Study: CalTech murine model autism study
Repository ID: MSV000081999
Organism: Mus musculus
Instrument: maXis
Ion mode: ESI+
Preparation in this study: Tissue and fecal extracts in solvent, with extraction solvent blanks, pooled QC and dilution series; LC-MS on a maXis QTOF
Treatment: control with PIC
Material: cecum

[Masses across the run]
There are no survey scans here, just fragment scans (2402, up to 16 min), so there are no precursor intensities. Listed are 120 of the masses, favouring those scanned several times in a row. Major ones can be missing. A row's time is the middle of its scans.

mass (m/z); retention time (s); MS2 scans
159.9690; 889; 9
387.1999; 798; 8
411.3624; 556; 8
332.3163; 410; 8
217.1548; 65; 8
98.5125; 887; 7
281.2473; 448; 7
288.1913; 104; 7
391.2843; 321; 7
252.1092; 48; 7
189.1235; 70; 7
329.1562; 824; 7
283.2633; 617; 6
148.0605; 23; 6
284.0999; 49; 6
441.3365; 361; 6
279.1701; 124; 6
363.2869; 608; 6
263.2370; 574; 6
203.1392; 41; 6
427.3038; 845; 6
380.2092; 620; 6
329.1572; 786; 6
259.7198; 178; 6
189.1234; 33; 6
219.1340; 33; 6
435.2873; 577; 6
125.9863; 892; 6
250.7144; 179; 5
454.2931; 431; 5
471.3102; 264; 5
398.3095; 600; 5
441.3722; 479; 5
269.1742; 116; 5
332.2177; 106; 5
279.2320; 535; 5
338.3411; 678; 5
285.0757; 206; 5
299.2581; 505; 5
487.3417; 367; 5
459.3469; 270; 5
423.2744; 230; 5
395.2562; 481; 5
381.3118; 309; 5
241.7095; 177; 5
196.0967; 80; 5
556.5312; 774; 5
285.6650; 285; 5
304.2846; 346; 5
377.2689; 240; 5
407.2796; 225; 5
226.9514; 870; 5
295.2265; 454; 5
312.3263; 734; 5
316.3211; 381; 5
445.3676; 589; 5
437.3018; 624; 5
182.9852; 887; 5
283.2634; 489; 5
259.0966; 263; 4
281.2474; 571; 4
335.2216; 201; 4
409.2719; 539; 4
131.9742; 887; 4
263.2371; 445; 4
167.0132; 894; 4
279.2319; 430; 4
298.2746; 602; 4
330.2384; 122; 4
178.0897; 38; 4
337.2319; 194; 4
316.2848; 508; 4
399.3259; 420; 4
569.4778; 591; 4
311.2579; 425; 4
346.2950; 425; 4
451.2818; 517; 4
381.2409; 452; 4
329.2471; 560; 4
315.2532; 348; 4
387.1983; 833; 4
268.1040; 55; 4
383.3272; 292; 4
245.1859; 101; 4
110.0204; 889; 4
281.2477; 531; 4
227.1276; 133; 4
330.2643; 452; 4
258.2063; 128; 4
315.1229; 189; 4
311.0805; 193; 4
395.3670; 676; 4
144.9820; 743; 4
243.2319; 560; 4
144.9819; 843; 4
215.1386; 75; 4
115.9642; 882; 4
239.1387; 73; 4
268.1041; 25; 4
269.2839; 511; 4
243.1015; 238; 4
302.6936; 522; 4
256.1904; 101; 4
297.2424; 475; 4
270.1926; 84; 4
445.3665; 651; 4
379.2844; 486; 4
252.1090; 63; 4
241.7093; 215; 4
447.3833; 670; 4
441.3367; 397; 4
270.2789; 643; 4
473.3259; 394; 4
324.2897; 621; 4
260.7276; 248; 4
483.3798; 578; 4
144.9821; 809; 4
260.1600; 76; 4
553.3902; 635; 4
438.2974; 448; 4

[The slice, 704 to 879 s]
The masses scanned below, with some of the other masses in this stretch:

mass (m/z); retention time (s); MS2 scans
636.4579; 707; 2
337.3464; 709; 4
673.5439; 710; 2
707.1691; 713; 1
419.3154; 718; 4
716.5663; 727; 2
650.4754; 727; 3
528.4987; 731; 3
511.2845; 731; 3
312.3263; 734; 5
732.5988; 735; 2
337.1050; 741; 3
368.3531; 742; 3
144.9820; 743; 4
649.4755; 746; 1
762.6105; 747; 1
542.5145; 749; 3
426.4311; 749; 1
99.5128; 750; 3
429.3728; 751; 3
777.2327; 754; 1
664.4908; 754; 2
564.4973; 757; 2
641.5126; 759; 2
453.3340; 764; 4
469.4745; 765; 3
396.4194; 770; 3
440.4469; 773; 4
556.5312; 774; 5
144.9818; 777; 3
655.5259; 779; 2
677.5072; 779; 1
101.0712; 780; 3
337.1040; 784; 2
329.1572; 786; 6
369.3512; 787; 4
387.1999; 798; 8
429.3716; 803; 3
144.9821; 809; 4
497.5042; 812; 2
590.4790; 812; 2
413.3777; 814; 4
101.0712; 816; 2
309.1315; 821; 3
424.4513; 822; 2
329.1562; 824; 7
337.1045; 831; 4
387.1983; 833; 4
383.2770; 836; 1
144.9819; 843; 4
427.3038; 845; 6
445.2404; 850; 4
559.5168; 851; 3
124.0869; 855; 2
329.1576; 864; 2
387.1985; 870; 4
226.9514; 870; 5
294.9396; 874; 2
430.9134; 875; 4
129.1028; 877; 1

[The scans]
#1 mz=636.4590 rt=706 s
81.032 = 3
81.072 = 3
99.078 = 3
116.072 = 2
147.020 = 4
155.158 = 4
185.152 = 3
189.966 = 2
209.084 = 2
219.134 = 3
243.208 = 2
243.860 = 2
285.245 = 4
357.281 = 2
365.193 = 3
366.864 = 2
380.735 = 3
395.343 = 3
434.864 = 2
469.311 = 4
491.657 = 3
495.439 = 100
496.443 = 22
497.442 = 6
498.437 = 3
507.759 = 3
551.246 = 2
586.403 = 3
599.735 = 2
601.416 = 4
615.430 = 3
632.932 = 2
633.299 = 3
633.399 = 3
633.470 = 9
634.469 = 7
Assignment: Level 3: PE 28:0 | C33H66NO8P | [M+H]+.
Fragment ions: 495.439 = C31H59O4+

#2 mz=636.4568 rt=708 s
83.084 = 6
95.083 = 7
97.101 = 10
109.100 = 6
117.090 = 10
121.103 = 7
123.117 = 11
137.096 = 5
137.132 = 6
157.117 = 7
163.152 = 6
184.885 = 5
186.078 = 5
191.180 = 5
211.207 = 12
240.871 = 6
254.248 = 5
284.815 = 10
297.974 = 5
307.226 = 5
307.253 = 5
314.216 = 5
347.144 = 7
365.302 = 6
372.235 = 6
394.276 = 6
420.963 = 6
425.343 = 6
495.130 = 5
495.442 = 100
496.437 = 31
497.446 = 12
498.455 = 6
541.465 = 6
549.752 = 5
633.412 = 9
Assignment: [M+H]+ of PE 28:0, C33H66NO8P (rule-based lipid annotation).
Fragment ions: 97.101 = C7H13+; 109.100 = C8H13+; 117.090 = C6H13O2+; 123.117 = C9H15+; 137.096 = C9H13O+; 137.132 = C10H17+; 191.180 = C14H23+; 211.207 = C14H27O+; 254.248 = C16H32NO+; 307.226 = C19H31O3+; 495.442 = C31H59O4+; 496.437 = C30H58NO4+

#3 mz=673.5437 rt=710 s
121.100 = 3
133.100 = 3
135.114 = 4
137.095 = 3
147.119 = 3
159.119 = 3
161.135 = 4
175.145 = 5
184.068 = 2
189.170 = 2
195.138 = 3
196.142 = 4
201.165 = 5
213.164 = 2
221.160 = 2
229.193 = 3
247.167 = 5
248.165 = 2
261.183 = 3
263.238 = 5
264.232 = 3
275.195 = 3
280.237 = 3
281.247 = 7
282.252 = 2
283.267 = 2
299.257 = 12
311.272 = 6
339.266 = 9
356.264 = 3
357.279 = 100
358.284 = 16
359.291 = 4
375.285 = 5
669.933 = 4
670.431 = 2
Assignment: Likely CCCCCCCCC=CCCCCCCCC(=O)OC1CCC2(C)C(C1)CC(O)C1C2CC(O)C2(C)C(C(C)CCC(=O)O)CCC12 or a close isomer (C42H72O6, [M+H]+). Class: Steroids and steroid derivatives.
Fragment ions: 201.165 = C15H21+; 263.238 = C18H31O+; 281.247 = C18H33O2+; 299.257 = C18H35O3+; 311.272 = C23H35+; 339.266 = C24H35O+; 357.279 = C24H37O2+

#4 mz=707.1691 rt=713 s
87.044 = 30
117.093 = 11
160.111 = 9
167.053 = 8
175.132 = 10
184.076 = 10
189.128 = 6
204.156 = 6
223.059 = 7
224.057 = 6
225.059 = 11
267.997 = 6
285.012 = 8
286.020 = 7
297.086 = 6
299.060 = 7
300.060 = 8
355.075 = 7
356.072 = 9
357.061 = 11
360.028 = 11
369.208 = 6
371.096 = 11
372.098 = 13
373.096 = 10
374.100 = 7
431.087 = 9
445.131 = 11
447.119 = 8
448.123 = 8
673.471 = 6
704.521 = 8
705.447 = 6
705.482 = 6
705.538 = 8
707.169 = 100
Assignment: Small ions: 87.044 C4H7O2+.

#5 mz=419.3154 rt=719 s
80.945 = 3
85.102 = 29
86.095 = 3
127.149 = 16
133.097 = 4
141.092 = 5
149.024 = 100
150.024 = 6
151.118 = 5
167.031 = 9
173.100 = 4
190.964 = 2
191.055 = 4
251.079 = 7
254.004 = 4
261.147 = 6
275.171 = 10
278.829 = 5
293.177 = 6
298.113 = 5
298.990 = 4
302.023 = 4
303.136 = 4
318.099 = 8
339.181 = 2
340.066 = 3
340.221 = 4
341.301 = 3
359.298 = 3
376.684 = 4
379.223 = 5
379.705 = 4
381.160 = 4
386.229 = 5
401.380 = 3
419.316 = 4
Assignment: Ion C26H43O4+, likely [M+H]+ of C26H42O4; structure open. Class: Benzene and substituted derivatives.
Fragment ions: 85.102 = C6H13+; 127.149 = C9H19+; 141.092 = C8H13O2+; 149.024 = C8H5O3+; 261.147 = C16H21O3+; 293.177 = C17H25O4+; 419.316 = C26H43O4+ (precursor)
Structure candidates for C26H42O4 [M+H]+, most likely first: Diisononyl phthalate, CC(C)CCCCCCOC(=O)c1ccccc1C(=O)OCCCCCCC(C)C (10%); bis(2,5-dimethylheptan-4-yl) benzene-1,2-dicarboxylate, CCC(C)C(CC(C)C)OC(=O)c1ccccc1C(=O)OC(CC(C)C)C(C)CC (4%); Octyl decyl phthalate, CCCCCCCCCCOC(=O)c1ccccc1C(=O)OCCCCCCCC (3%); none of these (83%)

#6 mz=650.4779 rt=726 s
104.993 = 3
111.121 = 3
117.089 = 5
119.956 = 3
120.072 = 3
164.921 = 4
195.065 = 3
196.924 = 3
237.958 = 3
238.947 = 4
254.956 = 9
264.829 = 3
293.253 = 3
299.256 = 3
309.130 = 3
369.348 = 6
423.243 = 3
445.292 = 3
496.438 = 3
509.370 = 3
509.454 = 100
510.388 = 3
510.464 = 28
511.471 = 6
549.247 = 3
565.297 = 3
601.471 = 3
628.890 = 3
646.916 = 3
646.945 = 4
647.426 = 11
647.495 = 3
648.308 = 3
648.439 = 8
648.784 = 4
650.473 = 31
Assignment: Lipid: PE 29:0 (C34H68NO8P, [M+H]+). Sum composition; the individual chains are not resolved.
Fragment ions: 509.454 = C32H61O4+; 511.471 = C32H63O4+; 650.473 = C34H69NO8P+ (precursor)

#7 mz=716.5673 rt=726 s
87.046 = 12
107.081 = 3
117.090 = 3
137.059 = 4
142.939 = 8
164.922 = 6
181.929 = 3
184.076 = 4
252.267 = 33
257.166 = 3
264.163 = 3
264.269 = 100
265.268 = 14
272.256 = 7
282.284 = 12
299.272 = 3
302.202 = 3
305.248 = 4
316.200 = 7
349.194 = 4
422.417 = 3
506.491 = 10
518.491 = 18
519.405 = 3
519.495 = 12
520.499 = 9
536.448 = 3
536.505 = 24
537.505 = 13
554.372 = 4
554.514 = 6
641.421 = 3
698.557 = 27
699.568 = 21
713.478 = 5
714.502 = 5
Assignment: C40H77NO9, [M+H]+: HexCer 34:1;O3 or an isomer (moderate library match).
Fragment ions: 184.076 = C12H10NO+; 252.267 = C17H34N+; 264.269 = C18H34N+; 506.491 = C33H64NO2+; 518.491 = C34H64NO2+; 536.505 = C34H66NO3+; 698.557 = C40H76NO8+

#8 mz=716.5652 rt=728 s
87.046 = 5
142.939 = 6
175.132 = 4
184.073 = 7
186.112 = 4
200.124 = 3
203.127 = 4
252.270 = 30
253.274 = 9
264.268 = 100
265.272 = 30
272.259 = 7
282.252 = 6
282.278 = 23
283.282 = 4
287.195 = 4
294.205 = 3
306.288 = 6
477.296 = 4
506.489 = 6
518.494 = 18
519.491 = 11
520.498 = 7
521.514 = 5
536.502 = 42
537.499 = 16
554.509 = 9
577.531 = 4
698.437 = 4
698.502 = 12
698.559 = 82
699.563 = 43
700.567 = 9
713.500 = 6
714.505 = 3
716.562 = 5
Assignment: Ion C40H78NO9+, likely [M+H]+ of C40H77NO9; structure open.
Fragment ions: 175.132 = C9H19O3+; 252.270 = C17H34N+; 264.268 = C18H34N+; 272.259 = C16H34NO2+; 282.278 = C18H36NO+; 506.489 = C33H64NO2+; 518.494 = C34H64NO2+; 519.491 = C38H63+; 536.502 = C34H66NO3+; 537.499 = C38H65O+; 698.559 = C40H76NO8+; 716.562 = C40H78NO9+ (precursor)

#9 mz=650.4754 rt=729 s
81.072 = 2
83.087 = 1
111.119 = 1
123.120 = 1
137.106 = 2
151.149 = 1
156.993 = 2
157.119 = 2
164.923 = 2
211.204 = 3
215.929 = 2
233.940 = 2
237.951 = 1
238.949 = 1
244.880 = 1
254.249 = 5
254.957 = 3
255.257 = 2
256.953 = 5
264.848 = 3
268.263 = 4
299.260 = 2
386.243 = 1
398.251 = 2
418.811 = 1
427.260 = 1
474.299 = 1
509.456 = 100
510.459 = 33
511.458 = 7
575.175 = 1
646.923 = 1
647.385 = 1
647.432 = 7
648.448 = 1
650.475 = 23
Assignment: phosphatidylethanolamine; PE 29:0; C34H68NO8P; [M+H]+.
Fragment ions: 254.249 = C16H32NO+; 268.263 = C17H34NO+; 509.456 = C32H61O4+; 650.475 = C34H69NO8P+ (precursor)

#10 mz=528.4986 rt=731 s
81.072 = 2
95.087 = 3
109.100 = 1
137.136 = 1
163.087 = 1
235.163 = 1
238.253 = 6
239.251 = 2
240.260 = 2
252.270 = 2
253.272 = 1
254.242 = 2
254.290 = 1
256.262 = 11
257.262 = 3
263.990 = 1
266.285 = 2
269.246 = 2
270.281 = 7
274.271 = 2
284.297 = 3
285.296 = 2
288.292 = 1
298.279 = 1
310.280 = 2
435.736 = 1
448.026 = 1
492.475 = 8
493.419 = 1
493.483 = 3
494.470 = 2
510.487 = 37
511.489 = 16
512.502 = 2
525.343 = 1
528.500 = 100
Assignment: Ion C32H66NO4+, likely [M+H]+ of C32H65NO4; structure open.
Fragment ions: 238.253 = C16H32N+; 252.270 = C17H34N+; 256.262 = C16H34NO+; 266.285 = C18H36N+; 269.246 = C17H33O2+; 270.281 = C17H36NO+; 492.475 = C32H62NO2+; 510.487 = C32H64NO3+; 528.500 = C32H66NO4+ (precursor)

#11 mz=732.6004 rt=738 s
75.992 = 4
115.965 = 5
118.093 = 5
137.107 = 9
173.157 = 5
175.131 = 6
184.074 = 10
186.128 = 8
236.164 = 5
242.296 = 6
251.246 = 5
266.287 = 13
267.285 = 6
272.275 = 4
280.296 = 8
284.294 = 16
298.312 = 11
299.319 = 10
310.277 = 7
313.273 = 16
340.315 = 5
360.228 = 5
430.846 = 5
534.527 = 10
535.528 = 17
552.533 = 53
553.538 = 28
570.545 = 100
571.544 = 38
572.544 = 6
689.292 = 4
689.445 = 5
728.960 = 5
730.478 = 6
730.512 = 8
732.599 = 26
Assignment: Ion C41H82NO9+, likely [M+H]+ of C41H81NO9; structure open. Class: Sphingolipids.
Fragment ions: 186.128 = C13H16N+; 236.164 = C14H22NO2+; 284.294 = C18H38NO+; 298.312 = C19H40NO+; 313.273 = C19H37O3+; 534.527 = C35H68NO2+; 535.528 = C39H67+; 552.533 = C35H70NO3+; 553.538 = C39H69O+; 570.545 = C35H72NO4+; 571.544 = C39H71O2+; 572.544 = C38H70NO2+; 732.599 = C41H82NO9+ (precursor)

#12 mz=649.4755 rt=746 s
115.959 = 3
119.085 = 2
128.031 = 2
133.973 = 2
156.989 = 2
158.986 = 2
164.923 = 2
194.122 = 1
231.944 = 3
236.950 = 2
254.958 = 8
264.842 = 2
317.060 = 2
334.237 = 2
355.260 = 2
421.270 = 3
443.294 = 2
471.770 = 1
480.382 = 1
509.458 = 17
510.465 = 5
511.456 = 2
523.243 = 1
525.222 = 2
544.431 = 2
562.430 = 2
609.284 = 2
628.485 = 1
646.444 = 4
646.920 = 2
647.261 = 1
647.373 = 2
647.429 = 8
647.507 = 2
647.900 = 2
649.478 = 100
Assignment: Composition C35H66N2NaO7+; not identified further. This ion alone may not settle the call.

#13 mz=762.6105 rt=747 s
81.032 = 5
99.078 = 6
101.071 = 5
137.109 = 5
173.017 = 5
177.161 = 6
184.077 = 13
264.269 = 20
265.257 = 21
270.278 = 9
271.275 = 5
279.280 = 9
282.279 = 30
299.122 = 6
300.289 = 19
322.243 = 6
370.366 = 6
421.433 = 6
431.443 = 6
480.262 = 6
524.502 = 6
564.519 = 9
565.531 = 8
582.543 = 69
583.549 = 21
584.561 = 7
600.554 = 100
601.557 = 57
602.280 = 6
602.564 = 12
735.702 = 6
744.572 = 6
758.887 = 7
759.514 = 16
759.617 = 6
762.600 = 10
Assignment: Ion C42H84NO10+, likely [M+H]+ of C42H83NO10; structure open.
Fragment ions: 264.269 = C18H34N+; 270.278 = C17H36NO+; 282.279 = C18H36NO+; 300.289 = C18H38NO2+; 370.366 = C23H48NO2+; 524.502 = C33H66NO3+; 565.531 = C40H69O+; 582.543 = C36H72NO4+; 584.561 = C36H74NO4+; 600.554 = C36H74NO5+; 601.557 = C40H73O3+; 762.600 = C42H84NO10+ (precursor)

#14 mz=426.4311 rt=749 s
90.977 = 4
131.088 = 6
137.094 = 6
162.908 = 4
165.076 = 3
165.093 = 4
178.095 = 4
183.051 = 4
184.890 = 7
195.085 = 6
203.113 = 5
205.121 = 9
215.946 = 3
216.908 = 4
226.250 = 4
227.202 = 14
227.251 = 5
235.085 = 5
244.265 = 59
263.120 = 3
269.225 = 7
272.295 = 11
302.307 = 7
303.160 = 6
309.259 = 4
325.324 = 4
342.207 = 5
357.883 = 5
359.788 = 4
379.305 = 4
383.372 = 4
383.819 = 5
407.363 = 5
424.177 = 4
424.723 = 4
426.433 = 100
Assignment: Tentative composition C27H56NO2+.
Fragment ions: 227.202 = C14H27O2+; 244.265 = C15H34NO+; 272.295 = C17H38NO+; 302.307 = C18H40NO2+; 426.433 = C27H56NO2+ (precursor)

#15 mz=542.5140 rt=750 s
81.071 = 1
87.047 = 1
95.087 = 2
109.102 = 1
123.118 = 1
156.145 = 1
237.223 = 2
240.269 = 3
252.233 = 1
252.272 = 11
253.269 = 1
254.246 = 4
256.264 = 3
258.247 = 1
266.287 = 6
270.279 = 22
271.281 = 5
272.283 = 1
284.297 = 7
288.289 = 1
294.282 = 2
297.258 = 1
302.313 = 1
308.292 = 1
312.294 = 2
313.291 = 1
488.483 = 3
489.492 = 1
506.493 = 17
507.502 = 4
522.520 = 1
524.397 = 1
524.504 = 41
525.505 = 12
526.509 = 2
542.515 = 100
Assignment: Ion C33H68NO4+, likely [M+H]+ of C33H67NO4; structure open. Class: Sphingolipids.
Fragment ions: 95.087 = C7H11+; 240.269 = C16H34N+; 254.246 = C16H32NO+; 256.264 = C16H34NO+; 270.279 = C17H36NO+; 284.297 = C18H38NO+; 488.483 = C33H62NO+; 506.493 = C33H64NO2+; 524.504 = C33H66NO3+; 542.515 = C33H68NO4+ (precursor)

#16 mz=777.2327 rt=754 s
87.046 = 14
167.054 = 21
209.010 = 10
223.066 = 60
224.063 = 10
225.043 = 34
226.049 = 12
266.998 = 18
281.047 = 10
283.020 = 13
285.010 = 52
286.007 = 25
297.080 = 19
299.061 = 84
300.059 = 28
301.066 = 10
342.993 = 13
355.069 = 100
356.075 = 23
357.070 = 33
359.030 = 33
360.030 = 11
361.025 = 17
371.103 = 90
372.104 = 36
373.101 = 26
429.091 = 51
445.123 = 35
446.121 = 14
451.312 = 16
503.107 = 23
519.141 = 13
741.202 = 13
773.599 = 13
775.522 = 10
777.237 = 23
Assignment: Likely siloxane background ion.

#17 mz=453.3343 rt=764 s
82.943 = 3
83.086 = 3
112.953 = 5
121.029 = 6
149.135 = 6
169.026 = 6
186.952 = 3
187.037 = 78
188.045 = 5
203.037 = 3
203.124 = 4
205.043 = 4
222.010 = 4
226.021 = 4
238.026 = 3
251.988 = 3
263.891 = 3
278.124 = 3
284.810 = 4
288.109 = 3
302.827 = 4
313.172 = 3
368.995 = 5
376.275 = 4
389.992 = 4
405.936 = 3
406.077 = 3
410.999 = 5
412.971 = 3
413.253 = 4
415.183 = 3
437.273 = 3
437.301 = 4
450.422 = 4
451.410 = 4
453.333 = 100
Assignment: Tentative composition C30H45O3+. This scan alone may not settle the call.

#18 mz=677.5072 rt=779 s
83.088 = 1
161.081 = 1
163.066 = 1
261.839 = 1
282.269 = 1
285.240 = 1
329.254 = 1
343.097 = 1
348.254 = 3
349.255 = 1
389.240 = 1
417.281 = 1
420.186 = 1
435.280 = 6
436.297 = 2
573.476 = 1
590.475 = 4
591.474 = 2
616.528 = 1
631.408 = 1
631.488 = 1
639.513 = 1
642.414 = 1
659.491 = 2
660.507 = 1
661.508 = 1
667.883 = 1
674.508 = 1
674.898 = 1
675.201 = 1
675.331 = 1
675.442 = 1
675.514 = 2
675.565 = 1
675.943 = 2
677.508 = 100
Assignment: Likely CC(C)CCCCCCCCCCCC(=O)OC(CCCCCCCCCCCC(C)C)CC(=O)NCC(=O)NC(CO)C(=O)O or a close isomer (C37H70N2O7, [M+Na]+).
Fragment ions: 161.081 = C7H13O4+; 285.240 = C17H33O3+; 329.254 = C19H34N2NaO+; 348.254 = C21H34NO3+; 349.255 = C25H33O+; 389.240 = C20H34N2NaO4+; 435.280 = C22H40N2NaO5+; 659.491 = C37H68N2NaO6+; 677.508 = C37H70N2NaO7+ (precursor)

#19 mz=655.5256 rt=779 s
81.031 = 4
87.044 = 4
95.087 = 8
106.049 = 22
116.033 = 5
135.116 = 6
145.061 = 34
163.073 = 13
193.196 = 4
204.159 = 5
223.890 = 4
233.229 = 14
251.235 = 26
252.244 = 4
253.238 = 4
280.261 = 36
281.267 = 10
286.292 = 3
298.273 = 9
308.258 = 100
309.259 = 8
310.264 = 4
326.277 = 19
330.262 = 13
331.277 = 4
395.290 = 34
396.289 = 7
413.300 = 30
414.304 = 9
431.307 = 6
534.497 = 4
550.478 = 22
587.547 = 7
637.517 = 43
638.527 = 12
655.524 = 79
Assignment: Appears at about the same time as scan 18, and together they fit one molecule, C37H70N2O7, as [M+Na]+ there and [M+H]+ here. That would make the ion C37H71N2O7+.
Fragment ions: 87.044 = C4H7O2+; 106.049 = C3H8NO3+; 116.033 = C4H6NO3+; 135.116 = C10H15+; 145.061 = C5H9N2O3+; 204.159 = C10H22NO3+; 251.235 = C17H31O+; 298.273 = C18H36NO2+; 308.258 = C19H34NO2+; 330.262 = C18H36NO4+; 395.290 = C22H39N2O4+; 413.300 = C22H41N2O5+; 637.517 = C37H69N2O6+; 655.524 = C37H71N2O7+ (precursor)
Structure candidates for C37H70N2O7 [M+H]+, most likely first: CC(C)CCCCCCCCCCCC(=O)OC(CCCCCCCCCCCC(C)C)CC(=O)NCC(=O)NC(CO)C(=O)O (49%); NAGlySer 15:0/17:0, CCCCCCCCCCCCCCC(=O)OC(CCCCCCCC)CCCCCCCC(=O)NCC(=O)NC(CO)C(=O)O (5%); none of these (46%)

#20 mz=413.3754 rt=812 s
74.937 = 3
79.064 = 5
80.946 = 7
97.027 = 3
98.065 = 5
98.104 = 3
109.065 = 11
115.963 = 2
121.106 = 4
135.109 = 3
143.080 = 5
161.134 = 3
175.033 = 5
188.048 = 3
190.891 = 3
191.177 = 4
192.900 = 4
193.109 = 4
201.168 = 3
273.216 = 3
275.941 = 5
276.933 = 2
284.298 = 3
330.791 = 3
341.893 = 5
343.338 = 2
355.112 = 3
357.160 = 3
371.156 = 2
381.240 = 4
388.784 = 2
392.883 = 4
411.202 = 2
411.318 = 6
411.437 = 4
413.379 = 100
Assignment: Composition C29H49O+; not identified further. This scan alone may not settle the call.

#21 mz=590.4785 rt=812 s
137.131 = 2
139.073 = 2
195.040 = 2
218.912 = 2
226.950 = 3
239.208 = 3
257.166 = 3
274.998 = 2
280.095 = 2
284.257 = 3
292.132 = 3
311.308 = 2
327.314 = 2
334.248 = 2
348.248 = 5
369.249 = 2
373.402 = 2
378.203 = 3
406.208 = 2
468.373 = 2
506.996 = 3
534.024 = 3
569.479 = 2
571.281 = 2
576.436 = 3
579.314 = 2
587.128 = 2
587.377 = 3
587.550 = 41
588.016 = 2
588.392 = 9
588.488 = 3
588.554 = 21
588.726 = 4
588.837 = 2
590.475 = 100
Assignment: Composition C34H65NNaO5+; not identified further. This ion alone may not settle the call.

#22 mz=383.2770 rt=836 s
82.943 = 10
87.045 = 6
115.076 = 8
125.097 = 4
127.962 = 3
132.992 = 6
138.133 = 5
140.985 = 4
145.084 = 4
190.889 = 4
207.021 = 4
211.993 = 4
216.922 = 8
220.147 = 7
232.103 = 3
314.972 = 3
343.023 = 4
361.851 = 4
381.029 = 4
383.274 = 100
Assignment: Small ions: 115.076 C6H11O2+, 87.045 C4H7O2+.

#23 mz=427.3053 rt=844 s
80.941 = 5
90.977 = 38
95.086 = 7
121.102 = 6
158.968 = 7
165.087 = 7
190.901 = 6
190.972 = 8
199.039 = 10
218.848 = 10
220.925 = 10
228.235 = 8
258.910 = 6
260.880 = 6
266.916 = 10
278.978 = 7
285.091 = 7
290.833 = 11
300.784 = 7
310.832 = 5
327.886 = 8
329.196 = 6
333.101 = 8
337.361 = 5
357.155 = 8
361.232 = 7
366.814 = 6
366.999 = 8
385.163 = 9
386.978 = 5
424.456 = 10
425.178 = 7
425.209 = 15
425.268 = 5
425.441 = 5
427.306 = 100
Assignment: Small ions: 121.102 C9H13+, 95.086 C7H11+.

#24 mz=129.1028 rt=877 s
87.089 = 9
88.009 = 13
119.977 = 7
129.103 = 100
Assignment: Tentative composition C6H13N2O+.

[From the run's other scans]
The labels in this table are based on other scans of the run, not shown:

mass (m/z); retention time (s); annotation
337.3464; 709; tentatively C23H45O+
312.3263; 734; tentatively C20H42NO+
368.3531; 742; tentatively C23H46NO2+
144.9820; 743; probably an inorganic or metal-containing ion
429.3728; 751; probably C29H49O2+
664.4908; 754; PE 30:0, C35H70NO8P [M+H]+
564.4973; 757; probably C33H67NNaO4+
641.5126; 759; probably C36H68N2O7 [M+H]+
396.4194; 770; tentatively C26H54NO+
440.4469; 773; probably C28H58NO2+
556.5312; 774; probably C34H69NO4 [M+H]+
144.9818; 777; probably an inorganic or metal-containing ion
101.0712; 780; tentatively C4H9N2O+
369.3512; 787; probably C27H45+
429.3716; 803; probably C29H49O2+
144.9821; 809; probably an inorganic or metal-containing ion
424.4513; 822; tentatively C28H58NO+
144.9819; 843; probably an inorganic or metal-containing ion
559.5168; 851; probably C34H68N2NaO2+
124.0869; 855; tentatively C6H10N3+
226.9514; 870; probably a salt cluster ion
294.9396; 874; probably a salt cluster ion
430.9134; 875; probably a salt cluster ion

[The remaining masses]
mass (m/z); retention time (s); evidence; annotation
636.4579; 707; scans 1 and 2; PE 28:0, C33H66NO8P [M+H]+
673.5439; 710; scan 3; likely CCCCCCCCC=CCCCCCCCC(=O)OC1CCC2(C)C(C1)CC(O)C1C2CC(O)C2(C)C(C(C)CCC(=O)O)CCC12 or an isomer, C42H72O6 [M+H]+
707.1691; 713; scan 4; unassigned
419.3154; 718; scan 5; probably C26H42O4 [M+H]+
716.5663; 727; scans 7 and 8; tentatively HexCer 34:1;O3 or an isomer, C40H77NO9 [M+H]+
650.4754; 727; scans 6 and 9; PE 29:0, C34H68NO8P [M+H]+
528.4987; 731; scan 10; probably C32H65NO4 [M+H]+
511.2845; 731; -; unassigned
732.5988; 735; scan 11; probably C41H81NO9 [M+H]+
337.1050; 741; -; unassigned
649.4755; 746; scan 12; probably C35H66N2NaO7+
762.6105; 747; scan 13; probably C42H83NO10 [M+H]+
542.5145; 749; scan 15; probably C33H67NO4 [M+H]+
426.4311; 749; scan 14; tentatively C27H56NO2+
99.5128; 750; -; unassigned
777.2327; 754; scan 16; probably a siloxane background ion
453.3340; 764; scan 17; tentatively C30H45O3+
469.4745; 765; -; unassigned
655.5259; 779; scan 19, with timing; probably [M+H]+ of the molecule that gives 677.5072 (C37H70N2O7)
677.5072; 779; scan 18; likely CC(C)CCCCCCCCCCCC(=O)OC(CCCCCCCCCCCC(C)C)CC(=O)NCC(=O)NC(CO)C(=O)O or an isomer, C37H70N2O7 [M+Na]+
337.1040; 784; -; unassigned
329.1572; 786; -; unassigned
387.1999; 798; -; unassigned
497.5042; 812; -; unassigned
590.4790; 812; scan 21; probably C34H65NNaO5+
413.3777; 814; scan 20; probably C29H49O+
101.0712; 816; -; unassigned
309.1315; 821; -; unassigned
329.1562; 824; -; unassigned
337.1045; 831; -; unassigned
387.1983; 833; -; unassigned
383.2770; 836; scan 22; unassigned
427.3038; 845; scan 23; unassigned
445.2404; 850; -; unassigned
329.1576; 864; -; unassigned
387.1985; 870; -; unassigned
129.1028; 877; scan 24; tentatively C6H13N2O+

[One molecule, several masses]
- At 779 s, 2 masses probably come from one molecule, likely CC(C)CCCCCCCCCCCC(=O)OC(CCCCCCCCCCCC(C)C)CC(=O)NCC(=O)NC(CO)C(=O)O or an isomer (C37H70N2O7): 677.5072 [M+Na]+ and 655.5259 [M+H]+.